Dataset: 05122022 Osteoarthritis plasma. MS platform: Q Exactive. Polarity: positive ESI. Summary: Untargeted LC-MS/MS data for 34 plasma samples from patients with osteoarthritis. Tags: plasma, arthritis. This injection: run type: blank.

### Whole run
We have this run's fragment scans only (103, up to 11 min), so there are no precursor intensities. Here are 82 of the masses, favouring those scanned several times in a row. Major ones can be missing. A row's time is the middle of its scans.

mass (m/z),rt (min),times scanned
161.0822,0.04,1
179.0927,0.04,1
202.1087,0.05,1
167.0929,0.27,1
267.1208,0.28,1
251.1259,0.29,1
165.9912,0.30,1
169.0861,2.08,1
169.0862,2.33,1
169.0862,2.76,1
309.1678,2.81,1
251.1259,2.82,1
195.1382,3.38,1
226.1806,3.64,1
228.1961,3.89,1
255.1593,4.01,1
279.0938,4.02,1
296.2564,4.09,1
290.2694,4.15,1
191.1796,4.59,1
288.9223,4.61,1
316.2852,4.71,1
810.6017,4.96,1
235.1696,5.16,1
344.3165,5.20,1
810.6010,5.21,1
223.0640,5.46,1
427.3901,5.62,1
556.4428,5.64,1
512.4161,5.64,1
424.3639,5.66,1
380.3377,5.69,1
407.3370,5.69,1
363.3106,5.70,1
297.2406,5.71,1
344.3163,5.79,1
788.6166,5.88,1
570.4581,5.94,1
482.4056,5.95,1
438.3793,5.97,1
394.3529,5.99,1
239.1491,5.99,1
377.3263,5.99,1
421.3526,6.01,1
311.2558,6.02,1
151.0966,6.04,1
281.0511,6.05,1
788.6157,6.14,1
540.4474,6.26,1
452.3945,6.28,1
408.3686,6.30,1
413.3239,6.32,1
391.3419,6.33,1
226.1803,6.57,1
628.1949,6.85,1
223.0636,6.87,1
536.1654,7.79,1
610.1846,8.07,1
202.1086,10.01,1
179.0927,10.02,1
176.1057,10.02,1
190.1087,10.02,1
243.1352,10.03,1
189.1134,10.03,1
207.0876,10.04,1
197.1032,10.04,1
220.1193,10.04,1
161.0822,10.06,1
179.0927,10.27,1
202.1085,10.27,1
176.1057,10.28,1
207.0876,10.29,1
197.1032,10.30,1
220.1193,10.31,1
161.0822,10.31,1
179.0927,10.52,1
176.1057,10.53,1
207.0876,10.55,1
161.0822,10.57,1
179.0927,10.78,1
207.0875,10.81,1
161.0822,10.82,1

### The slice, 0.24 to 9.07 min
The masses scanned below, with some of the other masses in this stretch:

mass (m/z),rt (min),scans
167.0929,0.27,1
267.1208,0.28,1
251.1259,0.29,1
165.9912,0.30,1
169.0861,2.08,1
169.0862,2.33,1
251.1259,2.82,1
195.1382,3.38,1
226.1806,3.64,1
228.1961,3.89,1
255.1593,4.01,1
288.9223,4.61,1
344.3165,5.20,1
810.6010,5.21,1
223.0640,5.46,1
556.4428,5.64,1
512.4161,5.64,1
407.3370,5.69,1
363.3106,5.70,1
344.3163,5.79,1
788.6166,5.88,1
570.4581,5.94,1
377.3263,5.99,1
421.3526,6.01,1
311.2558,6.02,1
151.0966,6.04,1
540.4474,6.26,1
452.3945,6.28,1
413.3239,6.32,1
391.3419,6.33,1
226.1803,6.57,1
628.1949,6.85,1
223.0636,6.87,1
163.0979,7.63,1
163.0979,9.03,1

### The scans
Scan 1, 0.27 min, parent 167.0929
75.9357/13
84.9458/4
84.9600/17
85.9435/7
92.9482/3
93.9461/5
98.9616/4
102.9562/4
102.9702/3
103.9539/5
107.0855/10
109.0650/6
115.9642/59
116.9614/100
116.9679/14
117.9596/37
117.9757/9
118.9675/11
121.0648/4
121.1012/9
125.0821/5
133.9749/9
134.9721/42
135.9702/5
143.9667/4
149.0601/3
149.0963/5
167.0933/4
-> Best ion formula, uncertain: C7H11N4O+. The call may need more than this one scan. Much of the strong signal is not assigned to this ion.

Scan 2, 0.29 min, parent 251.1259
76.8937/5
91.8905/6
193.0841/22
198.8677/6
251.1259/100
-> Composition C12H20NaO4+; not identified further.
Assigned peaks: 251.1259 precursor; 193.0841 C9H14NaO3+ loss of C3H6O

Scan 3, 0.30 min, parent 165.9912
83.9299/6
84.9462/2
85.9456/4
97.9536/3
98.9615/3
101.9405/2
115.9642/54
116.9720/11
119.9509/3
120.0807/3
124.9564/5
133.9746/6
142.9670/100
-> Likely inorganic or metal-containing ion.

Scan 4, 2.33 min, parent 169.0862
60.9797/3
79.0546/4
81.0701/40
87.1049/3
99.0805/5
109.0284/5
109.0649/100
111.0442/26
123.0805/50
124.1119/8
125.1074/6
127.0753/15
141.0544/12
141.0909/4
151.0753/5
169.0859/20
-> Ion C9H13O3+, likely [M+H]+ of C9H12O3; structure open.
Assigned peaks: 169.0859 precursor; 151.0753 C9H11O2+ loss of H2O; 141.0909 C8H13O2+ loss of CO; 141.0544 C7H9O3+ loss of C2H4; 127.0753 C7H11O2+ loss of C2H2O; 123.0805 C8H11O+ loss of CH2O2; 111.0442 C6H7O2+ loss of C3H6O; 109.0649 C7H9O+ loss of C2H4O2; 109.0284 C6H5O2+ loss of C3H8O; 99.0805 C6H11O+ loss of C3H2O2; 81.0701 C6H9+ loss of C3H4O3
Candidates for C9H12O3 [M+H]+, with the chance of each: 0.24 3-methyl-2-(3-oxobutyl)-2H-furan-5-one, CC(=O)CCC1OC(=O)C=C1C; 0.08 CC(=O)CCC1=C(C)COC1=O (in silico); 0.05 3,5-dimethyl-5-(2-oxopropyl)furan-2-one, CC(=O)CC1(C)C=C(C)C(=O)O1; 0.03 2-(3-oxobutyl)cyclopentane-1,3-dione, CC(=O)CCC1C(=O)CCC1=O; 0.60 something else

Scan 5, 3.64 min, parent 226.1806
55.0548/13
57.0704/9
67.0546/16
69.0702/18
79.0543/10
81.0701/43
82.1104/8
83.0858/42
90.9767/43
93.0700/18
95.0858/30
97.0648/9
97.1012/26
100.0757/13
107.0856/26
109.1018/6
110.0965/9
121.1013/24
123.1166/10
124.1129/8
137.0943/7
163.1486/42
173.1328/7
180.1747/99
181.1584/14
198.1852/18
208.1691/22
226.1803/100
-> Composition C13H24NO2+; not identified further.
Assigned peaks: 226.1803 precursor; 208.1691 C13H22NO+ loss of H2O; 198.1852 C12H24NO+ loss of CO; 181.1584 C12H21O+ loss of CH3NO; 180.1747 C12H22N+ loss of CH2O2; 173.1328 C13H17+ loss of 2 H2O + NH3; 163.1486 C12H19+ loss of CH5NO2; 124.1129 C8H14N+; 123.1166 C9H15+; 121.1013 C9H13+; 110.0965 C7H12N+; 109.1018 C8H13+; 107.0856 C8H11+; 100.0757 C5H10NO+; 97.1012 C7H13+; 97.0648 C6H9O+; 95.0858 C7H11+; 93.0700 C7H9+; 83.0858 C6H11+; 81.0701 C6H9+; 79.0543 C6H7+; 69.0702 C5H9+; 67.0546 C5H7+; 57.0704 C4H9+; 55.0548 C4H7+

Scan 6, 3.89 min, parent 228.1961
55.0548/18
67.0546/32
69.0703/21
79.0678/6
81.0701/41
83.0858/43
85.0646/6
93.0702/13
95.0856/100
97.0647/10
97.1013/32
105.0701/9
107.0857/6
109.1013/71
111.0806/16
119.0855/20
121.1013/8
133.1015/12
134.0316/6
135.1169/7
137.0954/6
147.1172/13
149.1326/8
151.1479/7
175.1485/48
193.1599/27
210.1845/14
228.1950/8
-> Composition C13H26NO2+; not identified further.
Assigned peaks: 228.1950 precursor; 210.1845 C13H24NO+ loss of H2O; 175.1485 C13H19+ loss of 2 H2O + NH3; 151.1479 C11H19+ loss of C2H7NO2; 149.1326 C11H17+; 147.1172 C11H15+; 135.1169 C10H15+; 133.1015 C10H13+; 121.1013 C9H13+; 119.0855 C9H11+; 111.0806 C7H11O+; 109.1013 C8H13+; 107.0857 C8H11+; 105.0701 C8H9+; 97.1013 C7H13+; 97.0647 C6H9O+; 95.0856 C7H11+; 93.0702 C7H9+; 85.0646 C5H9O+; 83.0858 C6H11+; 81.0701 C6H9+; 69.0703 C5H9+; 67.0546 C5H7+; 55.0548 C4H7+

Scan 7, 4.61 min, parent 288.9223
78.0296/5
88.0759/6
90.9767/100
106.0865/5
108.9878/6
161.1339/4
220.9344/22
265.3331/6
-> Likely inorganic or metal-containing ion.

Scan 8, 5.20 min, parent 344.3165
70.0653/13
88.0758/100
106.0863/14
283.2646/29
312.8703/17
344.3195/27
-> [M+H]+ of C20H41NO3; a weak lead is N,N-bis(2-hydroxyethyl)hexadecanamide, CCCCCCCCCCCCCCCC(=O)N(CCO)CCO or something close to it.
Assigned peaks: 344.3195 precursor; 283.2646 C18H35O2+ loss of C2H7NO; 106.0863 C4H12NO2+; 88.0758 C4H10NO+; 70.0653 C4H8N+

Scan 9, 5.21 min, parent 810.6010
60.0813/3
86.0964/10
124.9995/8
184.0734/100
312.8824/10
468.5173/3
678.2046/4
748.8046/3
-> PC 38:4, C46H84NO8P, [M+H]+; phosphatidylcholine by its class-specific fragments.
Assigned peaks: 184.0734 C5H15NO4P+; 124.9995 C2H6O4P+; 86.0964 C5H12N+

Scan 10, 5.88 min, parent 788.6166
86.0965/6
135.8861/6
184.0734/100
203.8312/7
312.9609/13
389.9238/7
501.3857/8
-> Level 3: PC 36:1 | C44H86NO8P | [M+H]+. Sum composition; the individual chains are not resolved.
Assigned peaks: 184.0734 C5H15NO4P+; 86.0965 C5H12N+

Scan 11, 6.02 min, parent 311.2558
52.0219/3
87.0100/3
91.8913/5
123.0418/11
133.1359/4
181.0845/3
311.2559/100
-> Likely the lipid MG O-14:0 (C17H36O3, [M+Na]+).

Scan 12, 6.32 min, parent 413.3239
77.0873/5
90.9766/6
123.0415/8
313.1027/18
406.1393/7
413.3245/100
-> Composition C22H46NaO5+; not identified further. Another ion of the same compound would help confirm this.

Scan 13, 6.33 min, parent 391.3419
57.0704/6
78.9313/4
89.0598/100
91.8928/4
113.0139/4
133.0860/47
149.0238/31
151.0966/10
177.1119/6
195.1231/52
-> Likely 2-[2-[2-(2-tetradecoxyethoxy)ethoxy]ethoxy]ethanol, CCCCCCCCCCCCCCOCCOCCOCCOCCO or a close isomer (C22H46O5, [M+H]+).
Assigned peaks: 195.1231 C8H19O5+; 151.0966 C6H15O4+; 57.0704 C4H9+

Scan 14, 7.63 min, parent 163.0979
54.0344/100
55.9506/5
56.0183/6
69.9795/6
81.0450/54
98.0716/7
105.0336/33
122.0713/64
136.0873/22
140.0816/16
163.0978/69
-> Composition C8H11N4+; not identified further.
Assigned peaks: 163.0978 precursor; 136.0873 C7H10N3+ loss of HCN; 122.0713 C6H8N3+ loss of C2H3N; 98.0716 C4H8N3+ loss of C4H3N; 81.0450 C4H5N2+ loss of C4H6N2; 54.0344 C3H4N+

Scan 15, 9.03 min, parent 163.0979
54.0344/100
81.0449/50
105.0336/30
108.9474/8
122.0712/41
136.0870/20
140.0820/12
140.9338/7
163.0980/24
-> Composition C8H11N4+; not identified further.
Assigned peaks: 163.0980 precursor; 136.0870 C7H10N3+ loss of HCN; 122.0712 C6H8N3+ loss of C2H3N; 81.0449 C4H5N2+ loss of C4H6N2; 54.0344 C3H4N+

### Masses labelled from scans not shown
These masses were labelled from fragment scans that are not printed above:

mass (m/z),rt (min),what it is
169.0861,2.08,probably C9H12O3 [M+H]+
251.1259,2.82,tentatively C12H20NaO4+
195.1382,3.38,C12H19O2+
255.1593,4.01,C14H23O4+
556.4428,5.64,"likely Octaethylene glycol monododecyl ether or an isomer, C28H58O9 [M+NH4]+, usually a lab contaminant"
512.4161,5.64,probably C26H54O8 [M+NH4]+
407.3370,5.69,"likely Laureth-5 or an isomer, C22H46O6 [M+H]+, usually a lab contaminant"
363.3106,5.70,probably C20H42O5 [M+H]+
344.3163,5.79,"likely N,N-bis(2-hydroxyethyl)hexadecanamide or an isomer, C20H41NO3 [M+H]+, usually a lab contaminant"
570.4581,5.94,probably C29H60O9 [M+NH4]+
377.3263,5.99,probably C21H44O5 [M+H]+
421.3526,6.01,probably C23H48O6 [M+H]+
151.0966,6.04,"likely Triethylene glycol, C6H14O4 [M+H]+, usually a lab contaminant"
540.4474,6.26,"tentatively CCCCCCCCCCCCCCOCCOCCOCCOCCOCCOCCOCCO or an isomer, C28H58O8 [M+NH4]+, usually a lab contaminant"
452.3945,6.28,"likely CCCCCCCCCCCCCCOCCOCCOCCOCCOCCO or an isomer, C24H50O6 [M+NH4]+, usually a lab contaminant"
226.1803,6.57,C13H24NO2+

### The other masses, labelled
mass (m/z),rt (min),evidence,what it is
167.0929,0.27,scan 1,tentatively C7H11N4O+ (the spectrum may be mixed)
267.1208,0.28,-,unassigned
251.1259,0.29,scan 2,C12H20NaO4+
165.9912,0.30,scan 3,probably an inorganic or metal-containing ion
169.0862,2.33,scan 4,probably C9H12O3 [M+H]+
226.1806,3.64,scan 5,C13H24NO2+
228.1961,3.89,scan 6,C13H26NO2+
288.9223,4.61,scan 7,probably an inorganic or metal-containing ion
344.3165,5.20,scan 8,"tentatively N,N-bis(2-hydroxyethyl)hexadecanamide or an isomer, C20H41NO3 [M+H]+, usually a lab contaminant"
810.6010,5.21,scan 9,"PC 38:4, C46H84NO8P [M+H]+"
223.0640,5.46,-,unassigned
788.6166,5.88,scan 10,"PC 36:1, C44H86NO8P [M+H]+"
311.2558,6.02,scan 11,"likely MG O-14:0, C17H36O3 [M+Na]+"
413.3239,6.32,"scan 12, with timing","probably [M+Na]+ of the molecule that gives 391.3419 (C22H46O5), usually a lab contaminant"
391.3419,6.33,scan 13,"likely 2-[2-[2-(2-tetradecoxyethoxy)ethoxy]ethoxy]ethanol or an isomer, C22H46O5 [M+H]+, usually a lab contaminant"
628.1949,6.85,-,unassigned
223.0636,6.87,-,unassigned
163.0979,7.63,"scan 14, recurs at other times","C8H11N4+ (perhaps background, or a peak's tail)"
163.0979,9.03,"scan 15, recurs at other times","C8H11N4+ (perhaps background, or a peak's tail)"

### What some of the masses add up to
- At 6.33 min, 2 masses probably come from one molecule, likely 2-[2-[2-(2-tetradecoxyethoxy)ethoxy]ethoxy]ethanol or an isomer (C22H46O5), usually a lab contaminant: 391.3419 [M+H]+ and 413.3239 [M+Na]+.